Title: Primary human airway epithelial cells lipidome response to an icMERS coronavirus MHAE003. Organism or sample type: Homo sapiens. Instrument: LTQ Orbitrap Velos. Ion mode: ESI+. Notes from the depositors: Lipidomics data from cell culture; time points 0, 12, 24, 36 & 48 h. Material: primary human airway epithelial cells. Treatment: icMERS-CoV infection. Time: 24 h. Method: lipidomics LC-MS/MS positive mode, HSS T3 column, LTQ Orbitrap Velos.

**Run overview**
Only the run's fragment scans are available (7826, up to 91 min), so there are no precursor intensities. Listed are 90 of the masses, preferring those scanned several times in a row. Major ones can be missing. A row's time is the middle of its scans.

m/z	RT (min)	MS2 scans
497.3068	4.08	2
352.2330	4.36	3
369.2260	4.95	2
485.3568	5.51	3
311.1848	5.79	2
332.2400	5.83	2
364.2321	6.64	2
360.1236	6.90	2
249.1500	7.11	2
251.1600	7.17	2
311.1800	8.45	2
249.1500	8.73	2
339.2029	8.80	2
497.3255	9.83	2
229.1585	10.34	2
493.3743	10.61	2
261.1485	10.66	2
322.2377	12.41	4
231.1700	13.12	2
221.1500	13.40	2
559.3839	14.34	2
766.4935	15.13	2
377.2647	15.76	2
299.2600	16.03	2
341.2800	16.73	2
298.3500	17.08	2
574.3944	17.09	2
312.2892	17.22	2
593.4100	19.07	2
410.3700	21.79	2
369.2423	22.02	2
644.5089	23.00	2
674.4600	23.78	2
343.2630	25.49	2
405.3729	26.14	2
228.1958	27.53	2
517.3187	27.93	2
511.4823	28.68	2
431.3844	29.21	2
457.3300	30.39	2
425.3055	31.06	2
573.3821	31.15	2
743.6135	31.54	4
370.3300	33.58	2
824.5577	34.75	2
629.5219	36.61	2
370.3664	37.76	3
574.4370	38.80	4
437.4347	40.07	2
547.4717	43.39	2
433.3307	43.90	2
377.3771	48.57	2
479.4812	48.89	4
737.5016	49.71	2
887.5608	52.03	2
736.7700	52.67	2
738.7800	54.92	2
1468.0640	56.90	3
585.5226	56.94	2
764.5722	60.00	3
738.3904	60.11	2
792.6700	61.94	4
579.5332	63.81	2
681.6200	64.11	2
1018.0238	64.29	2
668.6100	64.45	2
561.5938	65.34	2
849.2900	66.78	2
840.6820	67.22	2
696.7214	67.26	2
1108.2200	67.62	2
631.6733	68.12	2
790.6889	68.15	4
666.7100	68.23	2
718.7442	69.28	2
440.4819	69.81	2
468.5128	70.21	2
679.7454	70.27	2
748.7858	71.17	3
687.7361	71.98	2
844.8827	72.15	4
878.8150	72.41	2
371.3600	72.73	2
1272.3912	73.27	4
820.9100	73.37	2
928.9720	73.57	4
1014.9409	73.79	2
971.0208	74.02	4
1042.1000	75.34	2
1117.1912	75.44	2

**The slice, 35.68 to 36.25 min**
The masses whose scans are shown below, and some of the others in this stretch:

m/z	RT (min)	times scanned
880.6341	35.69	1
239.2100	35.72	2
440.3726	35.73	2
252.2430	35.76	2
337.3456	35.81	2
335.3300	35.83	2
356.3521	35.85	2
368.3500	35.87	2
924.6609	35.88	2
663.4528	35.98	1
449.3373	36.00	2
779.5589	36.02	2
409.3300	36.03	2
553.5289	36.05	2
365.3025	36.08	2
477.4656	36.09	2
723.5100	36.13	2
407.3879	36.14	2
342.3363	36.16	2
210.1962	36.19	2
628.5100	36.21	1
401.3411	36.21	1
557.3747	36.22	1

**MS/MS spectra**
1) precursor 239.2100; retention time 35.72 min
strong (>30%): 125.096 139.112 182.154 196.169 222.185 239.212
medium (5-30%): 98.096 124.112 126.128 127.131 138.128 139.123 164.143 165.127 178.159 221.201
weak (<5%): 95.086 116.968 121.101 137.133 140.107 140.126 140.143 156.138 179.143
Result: Likely formula C14H26N2O ([M+H]+, ion C14H27N2O+).
Peaks:
- 98.096 C6H12N+
- 124.112 C8H14N+
- 125.096 C8H13O+
- 126.128 C8H16N+
- 138.128 C9H16N+
- 139.112 C9H15O+
- 139.123 C8H15N2+
- 164.143 C11H18N+ (C3H9NO lost)
- 165.127 C11H17O+ (C3H10N2 lost)
- 178.159 C12H20N+ (C2H7NO lost)
- 182.154 C11H20NO+ (C3H7N lost)
- 196.169 C12H22NO+ (C2H5N lost)
- 221.201 C14H25N2+ (H2O lost)
- 222.185 C14H24NO+ (NH3 lost)
- 239.212 precursor

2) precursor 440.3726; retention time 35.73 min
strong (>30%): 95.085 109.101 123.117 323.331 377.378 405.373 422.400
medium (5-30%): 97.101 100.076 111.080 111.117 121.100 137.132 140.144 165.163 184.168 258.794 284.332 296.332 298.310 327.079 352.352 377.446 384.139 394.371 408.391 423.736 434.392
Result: Ion formula probably C26H50NO4+.
Peaks:
- 95.085 C7H11+
- 97.101 C7H13+
- 100.076 C5H10NO+
- 109.101 C8H13+
- 111.080 C7H11O+
- 111.117 C8H15+
- 121.100 C9H13+
- 123.117 C9H15+
- 137.132 C10H17+
- 140.144 C9H18N+
- 165.163 C12H21+
- 284.332 C19H42N+
- 296.332 C20H42N+
- 298.310 C19H40NO+
- 323.331 C22H43O+

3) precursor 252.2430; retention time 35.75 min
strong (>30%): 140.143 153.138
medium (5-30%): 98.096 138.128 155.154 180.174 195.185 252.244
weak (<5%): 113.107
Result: Likely formula C15H29N3 ([M+H]+, ion C15H30N3+).
Peaks:
- 98.096 C6H12N+
- 138.128 C9H16N+
- 140.143 C9H18N+
- 153.138 C9H17N2+ (C6H13N lost)
- 155.154 C9H19N2+ (C6H11N lost)
- 180.174 C12H22N+ (C3H8N2 lost)
- 195.185 C12H23N2+ (C3H7N lost)
- 252.244 precursor

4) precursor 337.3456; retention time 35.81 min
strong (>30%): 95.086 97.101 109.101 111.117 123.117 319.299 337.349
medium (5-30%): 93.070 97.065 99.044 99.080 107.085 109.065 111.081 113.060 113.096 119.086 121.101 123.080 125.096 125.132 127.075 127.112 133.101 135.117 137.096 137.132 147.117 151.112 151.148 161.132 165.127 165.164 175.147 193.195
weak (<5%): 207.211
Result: Likely formula C23H44O ([M+H]+, ion C23H45O+).
Peaks:
- 93.070 C7H9+
- 95.086 C7H11+
- 97.065 C6H9O+
- 97.101 C7H13+
- 99.080 C6H11O+
- 107.085 C8H11+
- 109.101 C8H13+
- 111.081 C7H11O+
- 111.117 C8H15+
- 113.096 C7H13O+
- 121.101 C9H13+
- 123.117 C9H15+
- 125.096 C8H13O+
- 125.132 C9H17+
- 127.112 C8H15O+
- 135.117 C10H15+
- 137.132 C10H17+
- 151.148 C11H19+
- 165.164 C12H21+
- 193.195 C14H25+
- 207.211 C15H27+
- 337.349 precursor
Ranked candidates for C23H44O [M+H]+:
- tricos-14-en-6-one, CCCCCCCCC=CCCCCCCCC(=O)CCCCC (0.09)
- tricos-14-en-2-one, CCCCCCCCC=CCCCCCCCCCCCC(C)=O (0.04)
- not listed (0.87)

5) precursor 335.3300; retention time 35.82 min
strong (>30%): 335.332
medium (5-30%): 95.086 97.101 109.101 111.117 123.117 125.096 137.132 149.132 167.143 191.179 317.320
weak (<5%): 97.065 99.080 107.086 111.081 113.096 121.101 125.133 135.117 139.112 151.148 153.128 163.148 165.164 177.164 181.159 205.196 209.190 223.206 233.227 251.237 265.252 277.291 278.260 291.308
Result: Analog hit: Lactobacillic acid | CCCCCCC1CC1CCCCCCCCCC(=O)O | [M+H-H2O]+ | delta +56.0626 | +C4H8. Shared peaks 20, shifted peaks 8. Ion formula C23H43O+. The scaffold is a hypothesis.
Peaks:
- 95.086 C7H11+
- 97.065 C6H9O+
- 97.101 C7H13+
- 99.080 C6H11O+
- 107.086 C8H11+
- 109.101 C8H13+
- 111.081 C7H11O+
- 111.117 C8H15+
- 113.096 C7H13O+
- 121.101 C9H13+
- 123.117 C9H15+
- 125.096 C8H13O+
- 125.133 C9H17+
- 135.117 C10H15+
- 137.132 C10H17+
- 139.112 C9H15O+
- 149.132 C11H17+
- 151.148 C11H19+
- 153.128 C10H17O+
- 163.148 C12H19+
- 165.164 C12H21+
- 167.143 C11H19O+
- 177.164 C13H21+
- 181.159 C12H21O+
- 191.179 C14H23+
- 205.196 C15H25+
- 209.190 C14H25O+
- 223.206 C15H27O+
- 233.227 C17H29+
- 251.237 C17H31O+ (C6H12 lost)
- 265.252 C18H33O+ (C5H10 lost)
- 317.320 C23H41+ (H2O lost)
- 335.332 precursor

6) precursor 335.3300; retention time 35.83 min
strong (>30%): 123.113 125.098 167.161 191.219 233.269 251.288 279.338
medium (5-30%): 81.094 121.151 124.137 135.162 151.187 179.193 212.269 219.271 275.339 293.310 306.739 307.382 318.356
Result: Ion formula C23H43O+; adduct and structure open. This scan alone may not settle the call. Much of the strong signal is not assigned to this ion.

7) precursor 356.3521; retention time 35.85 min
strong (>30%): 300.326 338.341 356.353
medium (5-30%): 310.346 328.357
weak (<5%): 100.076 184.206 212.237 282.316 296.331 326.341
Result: Likely formula C22H45NO2 ([M+H]+, ion C22H46NO2+).
Peaks:
- 100.076 C5H10NO+
- 296.331 C20H42N+ (C2H4O2 lost)
- 300.326 C19H42NO+ (C3H4O lost)
- 310.346 C21H44N+ (CH2O2 lost)
- 326.341 C21H44NO+ (CH2O lost)
- 328.357 C21H46NO+ (CO lost)
- 338.341 C22H44NO+ (H2O lost)
- 356.353 precursor

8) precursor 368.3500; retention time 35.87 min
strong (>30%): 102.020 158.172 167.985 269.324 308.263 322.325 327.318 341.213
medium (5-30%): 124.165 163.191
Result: Ion formula probably C23H46NO2+. This scan alone may not settle the call. Much of the strong signal is not assigned to this ion.

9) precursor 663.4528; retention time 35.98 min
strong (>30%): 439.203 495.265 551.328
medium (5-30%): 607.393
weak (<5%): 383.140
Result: C42H63O4P, seen as [M+H]+. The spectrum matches Tris(2,4-di-tert-butylphenyl)phosphate, CC(C)(C)c1ccc(OP(=O)(Oc2ccc(C(C)(C)C)cc2C(C)(C)C)Oc2ccc(C(C)(C)C)cc2C(C)(C)C)c(C(C)(C)C)c1 (MSI level 2). Class: Organic phosphoric acids and derivatives.
Peaks:
- 383.140 C22H24O4P+
- 439.203 C26H32O4P+
- 495.265 C30H40O4P+
- 551.328 C34H48O4P+
- 607.393 C38H56O4P+ (C4H8 lost)

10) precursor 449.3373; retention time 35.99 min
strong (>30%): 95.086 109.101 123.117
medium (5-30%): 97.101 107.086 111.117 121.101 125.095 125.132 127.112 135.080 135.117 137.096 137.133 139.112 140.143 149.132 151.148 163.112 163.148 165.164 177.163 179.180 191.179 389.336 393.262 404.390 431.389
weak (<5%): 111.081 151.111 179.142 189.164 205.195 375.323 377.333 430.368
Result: Formula candidates: C26H45N2O4+, score 0.37. Low-mass fragments fit 165.164 C12H21+, 163.148 C12H19+, 151.148 C11H19+, 149.132 C11H17+, 140.143 C9H18N+, 137.133 C10H17+, 135.117 C10H15+, 125.132 C9H17+, 123.117 C9H15+, 121.101 C9H13+, 111.117 C8H15+, 109.101 C8H13+, 107.086 C8H11+, 97.101 C7H13+, 95.086 C7H11+.

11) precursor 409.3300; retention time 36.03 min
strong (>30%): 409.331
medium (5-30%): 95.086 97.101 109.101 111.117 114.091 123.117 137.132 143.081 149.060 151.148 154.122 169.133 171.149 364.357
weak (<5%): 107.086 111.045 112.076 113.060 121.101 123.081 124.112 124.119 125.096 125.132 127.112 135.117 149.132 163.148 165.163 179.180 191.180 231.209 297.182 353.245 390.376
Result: Ion formula probably C25H45O4+.
Peaks:
- 95.086 C7H11+
- 97.101 C7H13+
- 107.086 C8H11+
- 109.101 C8H13+
- 111.045 C6H7O2+
- 111.117 C8H15+
- 113.060 C6H9O2+
- 121.101 C9H13+
- 123.081 C8H11O+
- 123.117 C9H15+
- 125.096 C8H13O+
- 125.132 C9H17+
- 127.112 C8H15O+
- 135.117 C10H15+
- 137.132 C10H17+
- 149.060 C9H9O2+
- 149.132 C11H17+
- 151.148 C11H19+
- 163.148 C12H19+
- 165.163 C12H21+
- 179.180 C13H23+
- 191.180 C14H23+
- 231.209 C17H27+
- 409.331 precursor

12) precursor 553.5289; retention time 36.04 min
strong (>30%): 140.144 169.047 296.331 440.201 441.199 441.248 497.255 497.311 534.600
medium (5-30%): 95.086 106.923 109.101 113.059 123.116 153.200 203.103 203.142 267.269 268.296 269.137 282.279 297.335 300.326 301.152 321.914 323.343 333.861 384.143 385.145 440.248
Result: Low-mass fragments fit 140.144 C9H18N+, 123.116 C9H15+, 109.101 C8H13+, 95.086 C7H11+.

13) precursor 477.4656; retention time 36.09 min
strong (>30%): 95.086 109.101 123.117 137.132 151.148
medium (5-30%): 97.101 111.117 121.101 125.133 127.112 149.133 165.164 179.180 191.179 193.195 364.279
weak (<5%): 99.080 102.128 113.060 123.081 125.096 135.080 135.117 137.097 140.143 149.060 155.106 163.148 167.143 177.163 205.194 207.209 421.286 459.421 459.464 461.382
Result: Ion formula probably C32H61O2+.
Peaks:
- 95.086 C7H11+
- 97.101 C7H13+
- 109.101 C8H13+
- 111.117 C8H15+
- 121.101 C9H13+
- 123.117 C9H15+
- 125.133 C9H17+
- 127.112 C8H15O+
- 137.132 C10H17+
- 149.133 C11H17+
- 151.148 C11H19+
- 163.148 C12H19+
- 165.164 C12H21+
- 177.163 C13H21+
- 179.180 C13H23+
- 191.179 C14H23+
- 193.195 C14H25+

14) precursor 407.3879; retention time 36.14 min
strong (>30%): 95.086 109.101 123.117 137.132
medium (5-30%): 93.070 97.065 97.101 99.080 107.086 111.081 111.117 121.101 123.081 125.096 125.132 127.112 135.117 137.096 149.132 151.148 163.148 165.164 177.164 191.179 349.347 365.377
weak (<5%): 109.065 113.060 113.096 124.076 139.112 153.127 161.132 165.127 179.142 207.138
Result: Likely formula C27H50O2 ([M+H]+, ion C27H51O2+).
Peaks:
- 93.070 C7H9+
- 95.086 C7H11+
- 97.065 C6H9O+
- 97.101 C7H13+
- 99.080 C6H11O+
- 107.086 C8H11+
- 109.101 C8H13+
- 111.081 C7H11O+
- 111.117 C8H15+
- 121.101 C9H13+
- 123.081 C8H11O+
- 123.117 C9H15+
- 125.096 C8H13O+
- 125.132 C9H17+
- 127.112 C8H15O+
- 135.117 C10H15+
- 137.096 C9H13O+
- 137.132 C10H17+
- 139.112 C9H15O+
- 149.132 C11H17+
- 151.148 C11H19+
- 153.127 C10H17O+
- 163.148 C12H19+
- 165.164 C12H21+
- 177.164 C13H21+
- 191.179 C14H23+
- 349.347 C24H45O+ (C3H6O lost)
- 365.377 C25H49O+ (C2H2O lost)

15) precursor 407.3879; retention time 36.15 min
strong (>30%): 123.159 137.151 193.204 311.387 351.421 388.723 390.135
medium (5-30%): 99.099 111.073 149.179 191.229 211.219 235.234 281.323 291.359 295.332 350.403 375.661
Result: Ion formula C27H51O2+; adduct and structure open. This scan alone may not settle the call.

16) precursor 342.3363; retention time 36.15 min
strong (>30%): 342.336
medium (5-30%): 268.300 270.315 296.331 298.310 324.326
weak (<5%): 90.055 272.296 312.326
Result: Likely formula C21H43NO2 ([M+H]+, ion C21H44NO2+).
Peaks:
- 268.300 C18H38N+ (C3H6O2 lost)
- 270.315 C18H40N+ (C3H4O2 lost)
- 296.331 C20H42N+ (CH2O2 lost)
- 298.310 C19H40NO+ (C2H4O lost)
- 312.326 C20H42NO+ (CH2O lost)
- 324.326 C21H42NO+ (H2O lost)
- 342.336 precursor
Ranked candidates for C21H43NO2 [M+H]+:
- 2-hydroxy-N-octadecylpropanamide, CCCCCCCCCCCCCCCCCCNC(=O)C(C)O (0.18)
- not listed (0.82)

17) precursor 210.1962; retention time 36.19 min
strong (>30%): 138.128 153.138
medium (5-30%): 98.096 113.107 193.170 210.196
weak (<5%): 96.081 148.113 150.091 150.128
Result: Likely formula C12H23N3 ([M+H]+, ion C12H24N3+).
Peaks:
- 98.096 C6H12N+
- 113.107 C6H13N2+ (C6H11N lost)
- 138.128 C9H16N+ (C3H8N2 lost)
- 153.138 C9H17N2+ (C3H7N lost)
- 193.170 C12H21N2+ (NH3 lost)
- 210.196 precursor

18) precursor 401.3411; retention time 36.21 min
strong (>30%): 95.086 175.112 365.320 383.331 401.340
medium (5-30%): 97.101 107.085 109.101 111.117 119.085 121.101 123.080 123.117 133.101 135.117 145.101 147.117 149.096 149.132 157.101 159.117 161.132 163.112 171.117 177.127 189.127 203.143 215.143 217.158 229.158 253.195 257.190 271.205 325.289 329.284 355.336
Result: Likely formula C27H44O2 ([M+H]+, ion C27H45O2+). Class: Steroids and steroid derivatives.
Peaks:
- 95.086 C7H11+
- 97.101 C7H13+
- 107.085 C8H11+
- 109.101 C8H13+
- 111.117 C8H15+
- 119.085 C9H11+
- 121.101 C9H13+
- 123.080 C8H11O+
- 123.117 C9H15+
- 133.101 C10H13+
- 135.117 C10H15+
- 145.101 C11H13+
- 147.117 C11H15+
- 149.096 C10H13O+
- 149.132 C11H17+
- 157.101 C12H13+
- 159.117 C12H15+
- 161.132 C12H17+
- 163.112 C11H15O+
- 171.117 C13H15+
- 175.112 C12H15O+
- 177.127 C12H17O+
- 189.127 C13H17O+
- 203.143 C14H19O+
- 215.143 C15H19O+
- 217.158 C15H21O+
- 229.158 C16H21O+
- 257.190 C18H25O+
- 271.205 C19H27O+
- 325.289 C24H37+ (C3H8O2 lost)
- 329.284 C23H37O+ (C4H8O lost)
- 355.336 C26H43+ (CH2O2 lost)
- 365.320 C27H41+ (2 H2O lost)
- 383.331 C27H43O+ (H2O lost)
- 401.340 precursor
Ranked candidates for C27H44O2 [M+H]+:
- CC(C)CCCC(C)C1CCC2C3CC(O)C4=CC(=O)CCC4(C)C3CCC12C (0.15)
- CC(C)CCCC(C)C1CCC2C3CCC45OC4C(=O)CCC5(C)C3CCC12C (0.08)
- CC(C)CCCC(C)C1CCC2C3C(O)CC4=CCC(=O)CC4(C)C3CCC12C (0.07)
- not listed (0.70)

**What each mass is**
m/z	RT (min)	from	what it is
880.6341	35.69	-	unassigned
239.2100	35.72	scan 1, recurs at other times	probably C14H26N2O [M+H]+ (perhaps background, or a peak's tail)
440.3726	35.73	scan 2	tentatively C26H50NO4+
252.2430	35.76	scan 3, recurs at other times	probably C15H29N3 [M+H]+ (perhaps background, or a peak's tail)
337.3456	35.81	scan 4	probably C23H44O [M+H]+
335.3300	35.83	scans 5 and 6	C23H43O+
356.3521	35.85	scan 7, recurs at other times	probably C22H45NO2 [M+H]+ (perhaps background, or a peak's tail)
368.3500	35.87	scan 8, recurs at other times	tentatively C23H46NO2+ (the spectrum may be mixed) (perhaps background, or a peak's tail)
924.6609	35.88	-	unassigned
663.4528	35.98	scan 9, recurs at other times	putatively Tris(2,4-di-tert-butylphenyl)phosphate, C42H63O4P [M+H]+, usually a lab contaminant (perhaps background, or a peak's tail)
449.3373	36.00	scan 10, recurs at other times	unassigned (perhaps background, or a peak's tail)
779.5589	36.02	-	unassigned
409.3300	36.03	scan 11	tentatively C25H45O4+
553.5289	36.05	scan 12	unassigned
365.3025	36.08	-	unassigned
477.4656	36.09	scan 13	tentatively C32H61O2+
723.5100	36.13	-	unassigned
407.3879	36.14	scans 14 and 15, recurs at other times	probably C27H50O2 [M+H]+ (perhaps background, or a peak's tail)
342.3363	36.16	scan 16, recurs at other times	probably C21H43NO2 [M+H]+ (perhaps background, or a peak's tail)
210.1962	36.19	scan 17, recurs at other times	probably C12H23N3 [M+H]+ (perhaps background, or a peak's tail)
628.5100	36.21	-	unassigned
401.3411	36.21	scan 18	probably C27H44O2 [M+H]+
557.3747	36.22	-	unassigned